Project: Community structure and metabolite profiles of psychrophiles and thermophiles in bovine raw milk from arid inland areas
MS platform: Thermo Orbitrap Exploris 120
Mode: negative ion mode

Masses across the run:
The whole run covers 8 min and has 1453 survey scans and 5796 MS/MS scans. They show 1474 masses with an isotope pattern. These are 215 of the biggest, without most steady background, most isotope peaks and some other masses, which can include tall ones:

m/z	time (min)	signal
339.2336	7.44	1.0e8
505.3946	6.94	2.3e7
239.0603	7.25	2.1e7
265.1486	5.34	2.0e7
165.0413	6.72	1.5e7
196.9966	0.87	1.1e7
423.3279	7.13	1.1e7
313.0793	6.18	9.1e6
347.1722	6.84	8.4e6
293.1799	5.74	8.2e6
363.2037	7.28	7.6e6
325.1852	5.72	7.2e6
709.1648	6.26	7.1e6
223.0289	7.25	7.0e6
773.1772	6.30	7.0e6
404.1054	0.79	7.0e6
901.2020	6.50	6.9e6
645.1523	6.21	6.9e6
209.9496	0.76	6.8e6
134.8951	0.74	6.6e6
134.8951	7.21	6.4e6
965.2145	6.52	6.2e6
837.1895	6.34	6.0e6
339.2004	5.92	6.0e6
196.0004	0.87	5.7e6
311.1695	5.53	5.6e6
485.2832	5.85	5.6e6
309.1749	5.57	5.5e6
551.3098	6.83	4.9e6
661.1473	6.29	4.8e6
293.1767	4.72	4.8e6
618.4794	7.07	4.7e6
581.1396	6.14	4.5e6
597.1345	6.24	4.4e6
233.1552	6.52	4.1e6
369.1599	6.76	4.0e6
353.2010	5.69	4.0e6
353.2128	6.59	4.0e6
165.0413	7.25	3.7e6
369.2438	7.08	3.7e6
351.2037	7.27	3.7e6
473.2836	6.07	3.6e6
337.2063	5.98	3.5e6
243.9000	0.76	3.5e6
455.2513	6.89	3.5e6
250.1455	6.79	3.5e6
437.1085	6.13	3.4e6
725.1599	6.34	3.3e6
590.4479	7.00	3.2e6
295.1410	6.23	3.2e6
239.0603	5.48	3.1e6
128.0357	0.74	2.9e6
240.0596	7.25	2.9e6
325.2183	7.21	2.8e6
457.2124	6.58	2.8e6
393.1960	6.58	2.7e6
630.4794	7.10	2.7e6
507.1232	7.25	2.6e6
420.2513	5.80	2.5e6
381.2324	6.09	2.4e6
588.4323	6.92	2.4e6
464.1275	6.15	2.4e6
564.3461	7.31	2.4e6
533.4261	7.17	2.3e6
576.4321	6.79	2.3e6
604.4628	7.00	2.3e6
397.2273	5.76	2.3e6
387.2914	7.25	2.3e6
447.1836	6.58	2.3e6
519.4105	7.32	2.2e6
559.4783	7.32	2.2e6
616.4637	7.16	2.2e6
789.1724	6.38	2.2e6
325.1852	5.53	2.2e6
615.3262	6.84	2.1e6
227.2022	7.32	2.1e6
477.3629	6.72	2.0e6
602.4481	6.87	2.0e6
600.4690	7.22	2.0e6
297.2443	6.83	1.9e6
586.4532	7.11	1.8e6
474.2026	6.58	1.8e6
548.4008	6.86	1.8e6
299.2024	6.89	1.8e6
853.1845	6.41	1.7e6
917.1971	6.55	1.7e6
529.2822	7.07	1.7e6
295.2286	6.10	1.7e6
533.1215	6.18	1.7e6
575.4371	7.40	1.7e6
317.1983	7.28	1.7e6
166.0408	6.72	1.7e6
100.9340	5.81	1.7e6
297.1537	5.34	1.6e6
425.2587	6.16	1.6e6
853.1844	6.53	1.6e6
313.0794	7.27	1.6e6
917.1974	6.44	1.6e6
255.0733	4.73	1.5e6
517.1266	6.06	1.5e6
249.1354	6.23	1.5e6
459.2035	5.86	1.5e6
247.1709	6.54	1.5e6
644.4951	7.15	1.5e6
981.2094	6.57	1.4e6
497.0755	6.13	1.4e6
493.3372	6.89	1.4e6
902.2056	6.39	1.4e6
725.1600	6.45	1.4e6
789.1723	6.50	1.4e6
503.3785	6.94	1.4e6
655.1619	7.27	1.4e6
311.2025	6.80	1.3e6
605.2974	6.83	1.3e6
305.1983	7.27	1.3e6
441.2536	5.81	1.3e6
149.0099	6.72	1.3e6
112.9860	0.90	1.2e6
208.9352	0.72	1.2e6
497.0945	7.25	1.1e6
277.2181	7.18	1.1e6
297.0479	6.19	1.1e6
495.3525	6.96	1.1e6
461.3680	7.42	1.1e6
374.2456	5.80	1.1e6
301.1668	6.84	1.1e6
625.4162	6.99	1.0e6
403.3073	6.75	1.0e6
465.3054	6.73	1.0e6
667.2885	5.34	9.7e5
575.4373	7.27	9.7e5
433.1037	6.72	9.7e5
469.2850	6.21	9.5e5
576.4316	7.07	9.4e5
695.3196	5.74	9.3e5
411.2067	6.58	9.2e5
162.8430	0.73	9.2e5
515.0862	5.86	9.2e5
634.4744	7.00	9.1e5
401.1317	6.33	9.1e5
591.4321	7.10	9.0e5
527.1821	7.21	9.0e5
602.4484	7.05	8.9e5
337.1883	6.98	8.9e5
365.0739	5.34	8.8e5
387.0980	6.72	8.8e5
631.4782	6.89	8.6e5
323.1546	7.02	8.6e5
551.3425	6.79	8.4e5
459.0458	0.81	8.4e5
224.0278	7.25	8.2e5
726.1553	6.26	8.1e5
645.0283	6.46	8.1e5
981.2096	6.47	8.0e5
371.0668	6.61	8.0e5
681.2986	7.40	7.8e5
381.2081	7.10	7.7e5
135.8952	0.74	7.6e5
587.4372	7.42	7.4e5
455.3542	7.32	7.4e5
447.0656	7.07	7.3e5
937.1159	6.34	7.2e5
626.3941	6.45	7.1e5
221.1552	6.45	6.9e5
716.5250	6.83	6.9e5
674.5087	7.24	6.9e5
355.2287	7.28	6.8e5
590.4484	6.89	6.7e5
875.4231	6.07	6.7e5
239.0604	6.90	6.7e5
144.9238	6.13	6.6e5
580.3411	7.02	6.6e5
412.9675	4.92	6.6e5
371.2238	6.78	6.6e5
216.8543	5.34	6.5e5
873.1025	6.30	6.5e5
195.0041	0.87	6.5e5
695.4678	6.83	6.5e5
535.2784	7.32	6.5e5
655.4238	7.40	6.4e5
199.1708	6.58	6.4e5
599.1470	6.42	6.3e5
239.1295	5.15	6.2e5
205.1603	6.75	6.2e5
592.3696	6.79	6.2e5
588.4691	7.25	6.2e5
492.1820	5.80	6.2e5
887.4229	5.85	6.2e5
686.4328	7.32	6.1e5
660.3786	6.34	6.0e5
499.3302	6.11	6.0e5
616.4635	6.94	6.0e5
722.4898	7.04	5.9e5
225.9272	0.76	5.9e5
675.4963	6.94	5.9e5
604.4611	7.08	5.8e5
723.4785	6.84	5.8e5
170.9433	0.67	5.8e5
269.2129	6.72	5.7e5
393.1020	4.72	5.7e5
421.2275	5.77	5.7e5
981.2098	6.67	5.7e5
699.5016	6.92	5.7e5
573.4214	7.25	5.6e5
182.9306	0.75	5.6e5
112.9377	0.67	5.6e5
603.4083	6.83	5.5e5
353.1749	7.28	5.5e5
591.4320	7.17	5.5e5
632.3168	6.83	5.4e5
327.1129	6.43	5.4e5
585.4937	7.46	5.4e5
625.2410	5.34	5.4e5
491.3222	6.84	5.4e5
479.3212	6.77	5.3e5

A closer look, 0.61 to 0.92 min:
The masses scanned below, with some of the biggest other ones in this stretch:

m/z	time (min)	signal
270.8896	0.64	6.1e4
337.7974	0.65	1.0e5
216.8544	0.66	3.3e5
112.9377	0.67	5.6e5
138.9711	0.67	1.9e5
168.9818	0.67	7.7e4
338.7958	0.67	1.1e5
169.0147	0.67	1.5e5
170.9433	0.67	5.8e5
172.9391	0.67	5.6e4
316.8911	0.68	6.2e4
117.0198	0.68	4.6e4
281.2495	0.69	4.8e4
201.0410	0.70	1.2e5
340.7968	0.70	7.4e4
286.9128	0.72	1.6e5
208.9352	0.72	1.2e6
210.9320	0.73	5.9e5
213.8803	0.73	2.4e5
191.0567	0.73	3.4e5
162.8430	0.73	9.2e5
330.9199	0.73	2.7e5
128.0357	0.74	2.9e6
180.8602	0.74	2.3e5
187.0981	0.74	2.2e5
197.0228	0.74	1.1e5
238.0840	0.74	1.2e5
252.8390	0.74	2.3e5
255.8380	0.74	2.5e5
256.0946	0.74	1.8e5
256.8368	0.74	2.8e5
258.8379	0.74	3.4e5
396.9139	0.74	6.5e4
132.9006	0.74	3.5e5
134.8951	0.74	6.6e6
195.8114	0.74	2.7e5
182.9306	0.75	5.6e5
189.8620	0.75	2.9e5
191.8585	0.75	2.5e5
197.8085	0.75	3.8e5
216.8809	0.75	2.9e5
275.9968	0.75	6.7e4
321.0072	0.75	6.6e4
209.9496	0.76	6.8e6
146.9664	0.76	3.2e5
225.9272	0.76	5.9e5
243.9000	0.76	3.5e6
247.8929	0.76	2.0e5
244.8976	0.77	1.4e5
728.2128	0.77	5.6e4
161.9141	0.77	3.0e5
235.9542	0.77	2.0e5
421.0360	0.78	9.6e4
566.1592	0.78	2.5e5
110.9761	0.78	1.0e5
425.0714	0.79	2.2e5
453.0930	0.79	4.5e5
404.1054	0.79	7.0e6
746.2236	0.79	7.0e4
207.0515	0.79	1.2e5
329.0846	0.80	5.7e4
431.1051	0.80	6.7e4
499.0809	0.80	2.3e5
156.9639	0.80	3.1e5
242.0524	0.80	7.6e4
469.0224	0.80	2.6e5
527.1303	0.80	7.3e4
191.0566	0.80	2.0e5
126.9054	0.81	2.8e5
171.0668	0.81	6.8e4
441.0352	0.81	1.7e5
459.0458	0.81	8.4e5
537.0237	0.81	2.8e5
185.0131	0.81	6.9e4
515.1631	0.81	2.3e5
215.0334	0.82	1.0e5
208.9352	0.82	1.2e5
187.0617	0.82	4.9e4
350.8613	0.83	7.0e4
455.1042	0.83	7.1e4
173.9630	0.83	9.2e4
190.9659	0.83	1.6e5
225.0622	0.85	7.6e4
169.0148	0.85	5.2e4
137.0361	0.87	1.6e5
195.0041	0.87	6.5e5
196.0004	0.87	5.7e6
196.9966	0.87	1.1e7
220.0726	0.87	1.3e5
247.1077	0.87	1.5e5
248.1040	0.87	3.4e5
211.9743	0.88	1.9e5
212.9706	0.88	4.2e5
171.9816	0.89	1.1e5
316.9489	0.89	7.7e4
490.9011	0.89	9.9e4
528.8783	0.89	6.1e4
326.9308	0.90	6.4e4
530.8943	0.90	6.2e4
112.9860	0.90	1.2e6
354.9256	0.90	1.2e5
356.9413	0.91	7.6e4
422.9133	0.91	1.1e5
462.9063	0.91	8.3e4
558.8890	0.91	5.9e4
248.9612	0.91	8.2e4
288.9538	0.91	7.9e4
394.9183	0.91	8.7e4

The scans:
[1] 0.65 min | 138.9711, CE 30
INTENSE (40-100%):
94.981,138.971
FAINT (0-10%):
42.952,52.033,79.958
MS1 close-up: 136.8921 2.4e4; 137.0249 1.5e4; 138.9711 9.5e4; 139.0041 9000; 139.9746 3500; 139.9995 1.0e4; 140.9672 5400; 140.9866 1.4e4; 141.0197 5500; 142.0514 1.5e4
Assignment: Tentatively Sulfoacetic acid, O=C(O)CS(=O)(=O)O (C2H4O5S, [M-H]-). Confidence 0.63. Class: Organic sulfonic acids and derivatives.
Possible structures for C2H4O5S [M-H]- (probability):
Sulfoacetic acid, O=C(O)CS(=O)(=O)O, p=0.63
carboxy methanesulfonate, CS(=O)(=O)OC(=O)O, p=0.06
methoxy(oxo)methanesulfonic acid, COC(=O)S(=O)(=O)O, p=0.03
none of these, p=0.28
Fragment ions:
94.981 = CH3O3S- (CO2 lost)
138.971 = C2H3O5S- (precursor)

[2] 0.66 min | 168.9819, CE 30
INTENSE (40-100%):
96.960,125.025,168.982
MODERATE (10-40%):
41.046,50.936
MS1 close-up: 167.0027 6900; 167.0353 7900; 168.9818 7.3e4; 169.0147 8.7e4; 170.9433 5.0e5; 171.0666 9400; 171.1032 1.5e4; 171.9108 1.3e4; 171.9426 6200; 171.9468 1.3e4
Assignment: Ion C3H5O6S-, likely [M-H]- of C3H6O6S; structure open. The spectrum may be mixed.

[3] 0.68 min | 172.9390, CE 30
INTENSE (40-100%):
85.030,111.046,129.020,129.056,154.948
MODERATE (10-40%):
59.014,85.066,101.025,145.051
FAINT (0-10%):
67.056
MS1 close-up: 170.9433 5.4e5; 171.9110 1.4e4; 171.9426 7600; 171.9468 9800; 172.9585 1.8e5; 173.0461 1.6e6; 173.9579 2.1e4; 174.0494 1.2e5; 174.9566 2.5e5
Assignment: Unassigned. The spectrum may be mixed.

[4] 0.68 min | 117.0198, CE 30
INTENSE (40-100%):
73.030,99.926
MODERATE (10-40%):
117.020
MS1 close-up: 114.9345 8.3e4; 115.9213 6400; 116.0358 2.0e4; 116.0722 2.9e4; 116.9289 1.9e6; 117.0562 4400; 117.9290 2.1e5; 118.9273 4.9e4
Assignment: [M-H]- of C4H6O4, probably Succinic acid, O=C(O)CCC(=O)O. The spectrum may be mixed.

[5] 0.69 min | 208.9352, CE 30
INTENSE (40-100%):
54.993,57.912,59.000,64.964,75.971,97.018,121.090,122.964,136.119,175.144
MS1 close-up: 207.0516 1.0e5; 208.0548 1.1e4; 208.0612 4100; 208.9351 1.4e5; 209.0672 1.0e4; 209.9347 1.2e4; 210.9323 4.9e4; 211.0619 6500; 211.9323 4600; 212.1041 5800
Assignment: Best ion formula, uncertain: C5H3Cl2N2OS-. A better scan would help confirm this. Much of the strong signal is not assigned to this ion.

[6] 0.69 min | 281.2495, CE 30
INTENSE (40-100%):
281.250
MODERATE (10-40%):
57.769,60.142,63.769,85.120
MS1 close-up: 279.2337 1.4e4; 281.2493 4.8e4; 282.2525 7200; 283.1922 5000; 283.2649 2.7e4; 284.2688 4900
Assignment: Best ion formula, uncertain: C18H33O2-. A better scan would help confirm this.

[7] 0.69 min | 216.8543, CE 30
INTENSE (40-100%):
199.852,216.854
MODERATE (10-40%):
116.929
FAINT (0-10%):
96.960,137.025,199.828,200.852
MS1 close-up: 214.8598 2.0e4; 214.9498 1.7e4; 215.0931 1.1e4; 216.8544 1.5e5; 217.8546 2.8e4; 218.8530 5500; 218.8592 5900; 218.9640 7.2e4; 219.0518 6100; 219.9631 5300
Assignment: Likely inorganic or metal-containing ion. Confidence 0.80.

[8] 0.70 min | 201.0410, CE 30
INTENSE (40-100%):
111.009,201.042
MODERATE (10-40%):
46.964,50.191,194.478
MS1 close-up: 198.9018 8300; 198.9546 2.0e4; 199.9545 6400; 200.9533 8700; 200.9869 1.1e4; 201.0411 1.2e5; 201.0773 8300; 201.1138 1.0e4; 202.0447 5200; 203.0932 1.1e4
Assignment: The ion is C8H9O6-.

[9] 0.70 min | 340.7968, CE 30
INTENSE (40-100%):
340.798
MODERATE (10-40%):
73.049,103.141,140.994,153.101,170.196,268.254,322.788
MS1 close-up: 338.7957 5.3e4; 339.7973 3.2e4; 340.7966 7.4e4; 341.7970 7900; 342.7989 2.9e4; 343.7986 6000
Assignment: Likely inorganic or metal-containing ion. A better scan would help confirm this. Confidence 0.78.

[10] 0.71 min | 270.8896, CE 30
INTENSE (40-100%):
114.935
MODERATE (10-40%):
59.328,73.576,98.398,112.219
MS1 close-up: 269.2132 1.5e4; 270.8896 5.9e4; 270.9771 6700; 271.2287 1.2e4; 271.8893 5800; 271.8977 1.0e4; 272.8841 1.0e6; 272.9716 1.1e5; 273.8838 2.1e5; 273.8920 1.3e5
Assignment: Likely inorganic or metal-containing ion. A better scan would help confirm this. Confidence 0.78.

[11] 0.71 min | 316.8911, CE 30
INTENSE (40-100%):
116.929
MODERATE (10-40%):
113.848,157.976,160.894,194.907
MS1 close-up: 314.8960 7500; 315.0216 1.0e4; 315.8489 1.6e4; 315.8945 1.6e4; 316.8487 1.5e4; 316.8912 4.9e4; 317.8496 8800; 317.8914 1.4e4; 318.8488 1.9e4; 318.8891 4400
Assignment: Likely inorganic or metal-containing ion. Confidence 0.80.

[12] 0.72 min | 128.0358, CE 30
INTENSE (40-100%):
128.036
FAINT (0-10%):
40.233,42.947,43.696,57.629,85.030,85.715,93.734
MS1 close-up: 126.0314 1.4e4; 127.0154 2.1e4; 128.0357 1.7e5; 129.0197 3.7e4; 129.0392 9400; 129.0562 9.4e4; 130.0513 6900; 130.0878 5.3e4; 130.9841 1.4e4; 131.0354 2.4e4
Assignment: The ion is C5H6NO3-. This ion alone may not settle the call.

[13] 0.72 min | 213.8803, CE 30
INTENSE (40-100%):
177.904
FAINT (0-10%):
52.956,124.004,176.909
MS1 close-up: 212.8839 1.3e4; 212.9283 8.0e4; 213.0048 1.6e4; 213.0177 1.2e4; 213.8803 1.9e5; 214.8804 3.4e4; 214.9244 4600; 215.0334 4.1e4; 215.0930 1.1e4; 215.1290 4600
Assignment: Likely inorganic or metal-containing ion. Confidence 0.65.

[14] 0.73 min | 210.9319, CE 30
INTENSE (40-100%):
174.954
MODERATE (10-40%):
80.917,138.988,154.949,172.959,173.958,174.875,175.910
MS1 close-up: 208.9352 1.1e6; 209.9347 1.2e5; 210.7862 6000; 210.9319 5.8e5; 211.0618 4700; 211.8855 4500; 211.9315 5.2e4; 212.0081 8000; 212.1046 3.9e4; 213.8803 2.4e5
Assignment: Likely inorganic or metal-containing ion. Confidence 0.80.

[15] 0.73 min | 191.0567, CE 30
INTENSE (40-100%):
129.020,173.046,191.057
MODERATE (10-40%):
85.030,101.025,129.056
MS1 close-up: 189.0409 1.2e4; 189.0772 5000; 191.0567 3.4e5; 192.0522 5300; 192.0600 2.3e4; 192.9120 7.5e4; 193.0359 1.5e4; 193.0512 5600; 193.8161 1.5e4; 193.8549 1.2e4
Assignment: The ion is C7H11O6-. Confidence 1.00.
Fragment ions:
85.030 = C4H5O2- (C3H6O4 lost)
101.025 = C4H5O3- (C3H6O3 lost)
129.020 = C5H5O4- (C2H6O2 lost)
129.056 = C6H9O3- (CH2O3 lost)
173.046 = C7H9O5- (H2O lost)
191.057 = C7H11O6- (precursor)

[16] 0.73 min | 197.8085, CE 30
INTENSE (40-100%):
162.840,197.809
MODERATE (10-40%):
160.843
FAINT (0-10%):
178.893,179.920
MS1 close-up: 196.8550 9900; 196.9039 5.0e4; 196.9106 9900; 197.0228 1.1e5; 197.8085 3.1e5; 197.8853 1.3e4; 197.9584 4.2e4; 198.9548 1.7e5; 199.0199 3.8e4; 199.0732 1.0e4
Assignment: Likely inorganic or metal-containing ion. A better scan would help confirm this. Confidence 0.78.

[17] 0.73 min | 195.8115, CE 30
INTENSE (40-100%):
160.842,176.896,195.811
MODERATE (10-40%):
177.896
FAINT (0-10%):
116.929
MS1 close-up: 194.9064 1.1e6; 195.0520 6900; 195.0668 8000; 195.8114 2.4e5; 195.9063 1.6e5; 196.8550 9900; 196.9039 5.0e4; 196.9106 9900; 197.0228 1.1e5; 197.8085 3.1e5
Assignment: Likely inorganic or metal-containing ion. Confidence 0.80.

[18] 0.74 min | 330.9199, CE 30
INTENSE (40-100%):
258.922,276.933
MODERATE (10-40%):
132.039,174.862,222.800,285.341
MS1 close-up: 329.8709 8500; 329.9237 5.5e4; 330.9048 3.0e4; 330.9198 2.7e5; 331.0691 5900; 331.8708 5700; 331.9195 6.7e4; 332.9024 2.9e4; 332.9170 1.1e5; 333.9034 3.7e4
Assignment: Likely inorganic or metal-containing ion. Confidence 0.80.

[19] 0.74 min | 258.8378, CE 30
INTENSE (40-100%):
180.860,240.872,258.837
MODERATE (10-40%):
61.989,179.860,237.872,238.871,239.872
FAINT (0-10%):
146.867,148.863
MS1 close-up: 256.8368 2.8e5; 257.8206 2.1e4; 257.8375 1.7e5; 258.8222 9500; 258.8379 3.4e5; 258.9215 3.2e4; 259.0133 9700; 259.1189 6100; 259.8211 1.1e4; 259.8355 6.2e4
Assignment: Likely inorganic or metal-containing ion. Confidence 0.80.

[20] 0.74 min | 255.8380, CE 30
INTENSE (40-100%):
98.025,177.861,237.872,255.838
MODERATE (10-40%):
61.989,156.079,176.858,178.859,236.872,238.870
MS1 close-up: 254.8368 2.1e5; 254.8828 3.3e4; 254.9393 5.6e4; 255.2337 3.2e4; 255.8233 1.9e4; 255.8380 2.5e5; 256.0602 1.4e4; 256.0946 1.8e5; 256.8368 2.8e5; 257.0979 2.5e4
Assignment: Unassigned. The spectrum may be mixed.

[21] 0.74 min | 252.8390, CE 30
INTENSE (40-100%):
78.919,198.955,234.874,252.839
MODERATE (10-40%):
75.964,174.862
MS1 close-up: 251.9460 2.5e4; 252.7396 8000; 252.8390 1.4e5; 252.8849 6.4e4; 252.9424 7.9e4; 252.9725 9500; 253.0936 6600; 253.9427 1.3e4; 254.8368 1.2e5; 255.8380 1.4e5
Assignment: Likely inorganic or metal-containing ion. Confidence 0.65. The spectrum may be mixed.

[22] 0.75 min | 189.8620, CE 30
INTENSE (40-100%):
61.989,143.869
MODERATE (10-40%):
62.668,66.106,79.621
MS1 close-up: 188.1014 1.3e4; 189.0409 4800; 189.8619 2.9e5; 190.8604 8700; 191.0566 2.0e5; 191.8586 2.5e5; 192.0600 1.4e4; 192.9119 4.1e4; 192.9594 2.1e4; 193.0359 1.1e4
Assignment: Likely inorganic or metal-containing ion. Confidence 0.80.

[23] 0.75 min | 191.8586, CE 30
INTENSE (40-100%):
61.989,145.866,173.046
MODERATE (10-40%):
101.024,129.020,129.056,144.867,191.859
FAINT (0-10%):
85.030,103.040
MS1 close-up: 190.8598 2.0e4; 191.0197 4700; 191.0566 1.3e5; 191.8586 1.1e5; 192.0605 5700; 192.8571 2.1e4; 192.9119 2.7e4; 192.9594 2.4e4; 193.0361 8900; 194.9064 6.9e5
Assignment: No annotation.

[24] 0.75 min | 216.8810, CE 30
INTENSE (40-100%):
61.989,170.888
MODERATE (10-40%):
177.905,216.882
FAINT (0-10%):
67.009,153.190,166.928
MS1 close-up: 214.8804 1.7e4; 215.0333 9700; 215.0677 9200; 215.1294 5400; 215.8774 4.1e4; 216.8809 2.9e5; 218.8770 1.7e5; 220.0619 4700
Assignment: Likely inorganic or metal-containing ion. A better scan would help confirm this. Confidence 0.77.

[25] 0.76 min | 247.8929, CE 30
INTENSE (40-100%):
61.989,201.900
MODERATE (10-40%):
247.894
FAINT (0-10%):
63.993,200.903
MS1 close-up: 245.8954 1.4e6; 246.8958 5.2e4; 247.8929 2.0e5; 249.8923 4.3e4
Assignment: Likely inorganic or metal-containing ion. Confidence 0.80.

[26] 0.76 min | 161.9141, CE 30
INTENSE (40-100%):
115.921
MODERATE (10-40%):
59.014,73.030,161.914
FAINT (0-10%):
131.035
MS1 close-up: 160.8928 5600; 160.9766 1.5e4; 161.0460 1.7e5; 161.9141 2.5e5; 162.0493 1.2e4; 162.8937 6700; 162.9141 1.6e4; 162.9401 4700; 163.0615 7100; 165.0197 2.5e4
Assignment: Likely inorganic or metal-containing ion. Confidence 0.80.

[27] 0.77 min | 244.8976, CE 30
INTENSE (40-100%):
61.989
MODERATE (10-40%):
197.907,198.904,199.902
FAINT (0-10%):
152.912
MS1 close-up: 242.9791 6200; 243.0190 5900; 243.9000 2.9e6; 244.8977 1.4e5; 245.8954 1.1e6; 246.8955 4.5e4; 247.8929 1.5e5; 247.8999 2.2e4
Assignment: Likely inorganic or metal-containing ion. Confidence 0.80.

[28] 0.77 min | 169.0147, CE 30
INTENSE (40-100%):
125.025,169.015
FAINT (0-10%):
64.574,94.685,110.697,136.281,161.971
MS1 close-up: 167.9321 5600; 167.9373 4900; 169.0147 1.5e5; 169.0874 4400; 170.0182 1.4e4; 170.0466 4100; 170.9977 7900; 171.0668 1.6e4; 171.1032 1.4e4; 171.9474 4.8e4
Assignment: Ion C7H5O5-, likely [M-H]- of C7H6O5; structure open. A better scan would help confirm this. Confidence 0.92.
Fragment ions:
125.025 = C6H5O3- (CO2 lost)
169.015 = C7H5O5- (precursor)

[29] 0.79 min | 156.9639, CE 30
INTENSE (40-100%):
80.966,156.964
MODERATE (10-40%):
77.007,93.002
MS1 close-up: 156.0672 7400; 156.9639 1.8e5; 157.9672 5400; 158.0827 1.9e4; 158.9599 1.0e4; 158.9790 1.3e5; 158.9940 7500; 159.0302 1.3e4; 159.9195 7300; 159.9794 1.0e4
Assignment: Tentatively 1-hydroxy-2-sulfosulfanylethane, O=S(=O)(O)SCCO (C2H6O4S2, [M-H]-). Confidence 0.67. Class: Organic sulfuric acids and derivatives.
Possible structures for C2H6O4S2 [M-H]- (probability):
1-hydroxy-2-sulfosulfanylethane, O=S(=O)(O)SCCO, p=0.67
sulfosulfanyloxyethane, CCOSS(=O)(=O)O, p=0.06
none of these, p=0.27
Fragment ions:
77.007 = C2H5OS- (SO3 lost)
80.966 = HO3S- (C2H4OS lost)
93.002 = C2H5O2S- (O2S lost)
156.964 = C2H5O4S2- (precursor)

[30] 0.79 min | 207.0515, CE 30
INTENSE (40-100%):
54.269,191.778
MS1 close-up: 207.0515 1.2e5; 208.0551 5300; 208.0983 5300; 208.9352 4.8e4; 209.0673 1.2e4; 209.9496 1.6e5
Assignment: The ion is C7H11O7-. A better scan would help confirm this. Much of the strong signal is not assigned to this ion.

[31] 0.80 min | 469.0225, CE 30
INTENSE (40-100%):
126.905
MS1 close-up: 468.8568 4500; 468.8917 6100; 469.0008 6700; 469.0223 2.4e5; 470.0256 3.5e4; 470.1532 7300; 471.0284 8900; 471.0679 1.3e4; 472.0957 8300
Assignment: Likely inorganic or metal-containing ion. Confidence 0.65.

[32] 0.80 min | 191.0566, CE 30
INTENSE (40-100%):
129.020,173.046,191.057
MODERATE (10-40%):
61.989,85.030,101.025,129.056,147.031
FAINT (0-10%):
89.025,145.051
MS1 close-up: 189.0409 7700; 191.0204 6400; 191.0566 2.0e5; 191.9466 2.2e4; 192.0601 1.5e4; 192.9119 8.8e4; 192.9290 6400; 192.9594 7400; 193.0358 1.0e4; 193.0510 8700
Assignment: The ion is C7H11O6-. Confidence 1.00.
Fragment ions:
85.030 = C4H5O2- (C3H6O4 lost)
89.025 = C3H5O3- (C4H6O3 lost)
101.025 = C4H5O3- (C3H6O3 lost)
129.020 = C5H5O4- (C2H6O2 lost)
129.056 = C6H9O3- (CH2O3 lost)
145.051 = C6H9O4- (CH2O2 lost)
147.031 = C5H7O5- (C2H4O lost)
173.046 = C7H9O5- (H2O lost)
191.057 = C7H11O6- (precursor)

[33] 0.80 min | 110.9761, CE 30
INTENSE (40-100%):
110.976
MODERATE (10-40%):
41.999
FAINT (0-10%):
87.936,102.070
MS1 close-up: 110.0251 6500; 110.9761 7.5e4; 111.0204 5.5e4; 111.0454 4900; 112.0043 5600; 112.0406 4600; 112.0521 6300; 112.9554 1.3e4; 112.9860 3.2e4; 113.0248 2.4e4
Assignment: The ion is CH3O4S-. A better scan would help confirm this.

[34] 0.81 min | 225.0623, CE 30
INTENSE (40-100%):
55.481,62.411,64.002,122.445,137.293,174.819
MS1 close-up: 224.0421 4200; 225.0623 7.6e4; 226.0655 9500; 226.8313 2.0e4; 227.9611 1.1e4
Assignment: The ion is C7H13O8-. A better scan would help confirm this. Much of the strong signal is not assigned to this ion.

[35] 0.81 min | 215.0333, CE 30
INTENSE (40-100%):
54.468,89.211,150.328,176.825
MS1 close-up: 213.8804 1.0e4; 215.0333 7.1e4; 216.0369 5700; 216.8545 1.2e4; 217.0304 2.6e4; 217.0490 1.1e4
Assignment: Best ion formula, uncertain: C5H12O7P-. A better scan would help confirm this. Much of the strong signal is not assigned to this ion.

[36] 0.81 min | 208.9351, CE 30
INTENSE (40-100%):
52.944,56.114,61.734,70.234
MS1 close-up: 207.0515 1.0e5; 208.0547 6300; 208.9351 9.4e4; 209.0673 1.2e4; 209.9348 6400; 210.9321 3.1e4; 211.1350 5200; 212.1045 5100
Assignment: Best ion formula, uncertain: C5H3Cl2N2OS-. A better scan would help confirm this. Much of the strong signal is not assigned to this ion.

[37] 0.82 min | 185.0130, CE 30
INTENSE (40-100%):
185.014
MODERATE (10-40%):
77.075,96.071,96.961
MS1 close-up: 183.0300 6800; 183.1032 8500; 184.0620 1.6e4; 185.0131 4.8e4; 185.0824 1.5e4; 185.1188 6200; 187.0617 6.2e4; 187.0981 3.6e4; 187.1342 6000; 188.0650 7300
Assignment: Best ion formula, uncertain: C4H9O6S-.

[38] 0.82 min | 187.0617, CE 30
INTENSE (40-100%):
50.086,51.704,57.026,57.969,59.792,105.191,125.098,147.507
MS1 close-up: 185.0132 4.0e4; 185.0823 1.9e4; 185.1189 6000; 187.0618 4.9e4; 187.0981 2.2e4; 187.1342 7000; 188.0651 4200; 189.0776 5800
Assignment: Best ion formula, uncertain: C8H11O5-. Much of the strong signal is not assigned to this ion.

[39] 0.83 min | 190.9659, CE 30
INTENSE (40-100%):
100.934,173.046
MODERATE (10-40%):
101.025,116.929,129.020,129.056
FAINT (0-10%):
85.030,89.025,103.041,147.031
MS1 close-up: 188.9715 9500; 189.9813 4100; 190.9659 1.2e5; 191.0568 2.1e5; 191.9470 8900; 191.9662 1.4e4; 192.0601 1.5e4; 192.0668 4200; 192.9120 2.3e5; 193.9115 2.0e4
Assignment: Likely inorganic or metal-containing ion. A better scan would help confirm this. Confidence 0.78. The spectrum may be mixed.

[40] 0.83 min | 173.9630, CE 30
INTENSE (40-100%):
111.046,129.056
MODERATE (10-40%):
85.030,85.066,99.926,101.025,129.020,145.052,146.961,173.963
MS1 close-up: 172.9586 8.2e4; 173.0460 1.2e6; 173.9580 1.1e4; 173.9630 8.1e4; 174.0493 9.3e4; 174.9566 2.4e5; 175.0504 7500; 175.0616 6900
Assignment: Unknown. The spectrum may be mixed.

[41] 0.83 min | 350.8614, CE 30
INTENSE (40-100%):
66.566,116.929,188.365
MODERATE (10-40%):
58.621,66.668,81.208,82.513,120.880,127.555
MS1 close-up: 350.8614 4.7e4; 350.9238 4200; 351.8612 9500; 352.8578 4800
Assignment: Likely inorganic or metal-containing ion. A better scan would help confirm this. Confidence 0.78.

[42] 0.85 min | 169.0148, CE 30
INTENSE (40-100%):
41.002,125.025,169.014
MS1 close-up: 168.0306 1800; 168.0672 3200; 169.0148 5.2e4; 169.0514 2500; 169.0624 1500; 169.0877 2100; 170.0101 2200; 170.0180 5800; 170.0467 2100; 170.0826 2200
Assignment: The ion is C7H5O5-. A better scan would help confirm this. Confidence 0.98.
Fragment ions:
125.025 = C6H5O3- (CO2 lost)
169.014 = C7H5O5- (precursor)

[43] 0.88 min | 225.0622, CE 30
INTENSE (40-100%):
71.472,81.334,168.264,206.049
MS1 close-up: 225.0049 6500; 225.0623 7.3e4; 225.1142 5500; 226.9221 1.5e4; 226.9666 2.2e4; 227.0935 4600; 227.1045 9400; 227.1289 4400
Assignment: The ion is C7H13O8-. A better scan would help confirm this. Much of the strong signal is not assigned to this ion.

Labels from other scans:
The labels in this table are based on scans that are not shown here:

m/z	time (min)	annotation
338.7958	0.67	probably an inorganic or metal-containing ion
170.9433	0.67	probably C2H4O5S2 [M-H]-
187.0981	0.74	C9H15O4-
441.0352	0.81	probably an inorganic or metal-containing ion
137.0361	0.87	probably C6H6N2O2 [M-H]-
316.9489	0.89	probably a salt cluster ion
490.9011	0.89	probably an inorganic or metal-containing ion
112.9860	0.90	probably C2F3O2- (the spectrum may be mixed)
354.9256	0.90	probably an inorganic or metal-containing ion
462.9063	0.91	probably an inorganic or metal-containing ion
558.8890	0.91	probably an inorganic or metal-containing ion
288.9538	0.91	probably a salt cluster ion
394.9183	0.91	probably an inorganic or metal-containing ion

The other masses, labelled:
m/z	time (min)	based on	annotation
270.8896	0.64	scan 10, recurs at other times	probably an inorganic or metal-containing ion (perhaps background, or a peak's tail)
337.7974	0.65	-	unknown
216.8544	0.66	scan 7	probably an inorganic or metal-containing ion
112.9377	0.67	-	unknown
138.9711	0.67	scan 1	tentatively Sulfoacetic acid, C2H4O5S [M-H]-
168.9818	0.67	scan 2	probably C3H6O6S [M-H]- (the spectrum may be mixed)
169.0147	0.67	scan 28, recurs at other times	probably C7H6O5 [M-H]- (perhaps background, or a peak's tail)
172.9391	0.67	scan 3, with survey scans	probably an isotope peak of 170.9433
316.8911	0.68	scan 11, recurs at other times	probably an inorganic or metal-containing ion (perhaps background, or a peak's tail)
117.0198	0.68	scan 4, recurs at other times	likely Succinic acid, C4H6O4 [M-H]- (the spectrum may be mixed) (perhaps background, or a peak's tail)
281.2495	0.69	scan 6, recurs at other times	tentatively C18H33O2- (perhaps background, or a peak's tail)
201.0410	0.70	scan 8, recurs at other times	probably C8H9O6- (perhaps background, or a peak's tail)
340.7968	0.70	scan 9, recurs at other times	probably an inorganic or metal-containing ion (perhaps background, or a peak's tail)
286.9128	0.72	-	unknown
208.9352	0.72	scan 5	tentatively C5H3Cl2N2OS- (the spectrum may be mixed)
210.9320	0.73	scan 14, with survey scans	probably an isotope peak of 208.9352
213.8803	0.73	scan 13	probably an inorganic or metal-containing ion
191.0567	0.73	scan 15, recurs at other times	C7H11O6- (perhaps background, or a peak's tail)
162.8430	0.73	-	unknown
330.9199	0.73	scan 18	probably an inorganic or metal-containing ion
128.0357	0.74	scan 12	probably C5H6NO3-
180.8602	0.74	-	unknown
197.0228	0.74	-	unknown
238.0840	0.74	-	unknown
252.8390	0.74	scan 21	probably an inorganic or metal-containing ion
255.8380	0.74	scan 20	unknown
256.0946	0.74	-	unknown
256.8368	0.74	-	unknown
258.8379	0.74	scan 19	probably an inorganic or metal-containing ion
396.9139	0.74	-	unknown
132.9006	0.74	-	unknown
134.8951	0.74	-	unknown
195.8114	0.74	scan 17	probably an inorganic or metal-containing ion
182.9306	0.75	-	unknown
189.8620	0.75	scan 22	probably an inorganic or metal-containing ion
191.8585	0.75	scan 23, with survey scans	probably an isotope peak of 189.8620
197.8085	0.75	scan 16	probably an inorganic or metal-containing ion
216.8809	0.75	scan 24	probably an inorganic or metal-containing ion
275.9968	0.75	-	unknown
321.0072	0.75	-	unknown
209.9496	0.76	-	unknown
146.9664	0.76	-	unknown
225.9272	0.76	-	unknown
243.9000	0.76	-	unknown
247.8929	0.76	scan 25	probably an inorganic or metal-containing ion
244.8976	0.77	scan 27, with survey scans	probably an isotope peak of 243.9000
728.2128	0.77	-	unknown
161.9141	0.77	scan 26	probably an inorganic or metal-containing ion
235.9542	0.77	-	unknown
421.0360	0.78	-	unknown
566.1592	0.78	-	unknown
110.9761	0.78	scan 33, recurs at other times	probably CH3O4S- (perhaps background, or a peak's tail)
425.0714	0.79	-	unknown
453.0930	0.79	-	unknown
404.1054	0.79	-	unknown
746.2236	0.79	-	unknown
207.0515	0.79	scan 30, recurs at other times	probably C7H11O7- (the spectrum may be mixed) (perhaps background, or a peak's tail)
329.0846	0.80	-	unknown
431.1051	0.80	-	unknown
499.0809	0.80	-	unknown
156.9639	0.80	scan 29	tentatively 1-hydroxy-2-sulfosulfanylethane, C2H6O4S2 [M-H]-
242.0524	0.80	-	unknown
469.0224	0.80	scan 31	probably an inorganic or metal-containing ion
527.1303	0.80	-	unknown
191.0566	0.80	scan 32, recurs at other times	C7H11O6- (perhaps background, or a peak's tail)
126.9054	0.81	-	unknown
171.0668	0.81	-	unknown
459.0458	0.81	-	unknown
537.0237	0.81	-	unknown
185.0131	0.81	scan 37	tentatively C4H9O6S-
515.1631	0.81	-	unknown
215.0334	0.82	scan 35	tentatively C5H12O7P- (the spectrum may be mixed)
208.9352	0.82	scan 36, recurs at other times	tentatively C5H3Cl2N2OS- (the spectrum may be mixed) (perhaps background, or a peak's tail)
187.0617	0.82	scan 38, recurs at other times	tentatively C8H11O5- (the spectrum may be mixed) (perhaps background, or a peak's tail)
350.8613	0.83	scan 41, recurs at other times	probably an inorganic or metal-containing ion (perhaps background, or a peak's tail)
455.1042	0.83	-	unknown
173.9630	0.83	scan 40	unknown
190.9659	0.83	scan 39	probably an inorganic or metal-containing ion
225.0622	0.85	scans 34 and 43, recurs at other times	probably C7H13O8- (the spectrum may be mixed) (perhaps background, or a peak's tail)
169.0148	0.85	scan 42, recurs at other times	probably C7H5O5- (perhaps background, or a peak's tail)
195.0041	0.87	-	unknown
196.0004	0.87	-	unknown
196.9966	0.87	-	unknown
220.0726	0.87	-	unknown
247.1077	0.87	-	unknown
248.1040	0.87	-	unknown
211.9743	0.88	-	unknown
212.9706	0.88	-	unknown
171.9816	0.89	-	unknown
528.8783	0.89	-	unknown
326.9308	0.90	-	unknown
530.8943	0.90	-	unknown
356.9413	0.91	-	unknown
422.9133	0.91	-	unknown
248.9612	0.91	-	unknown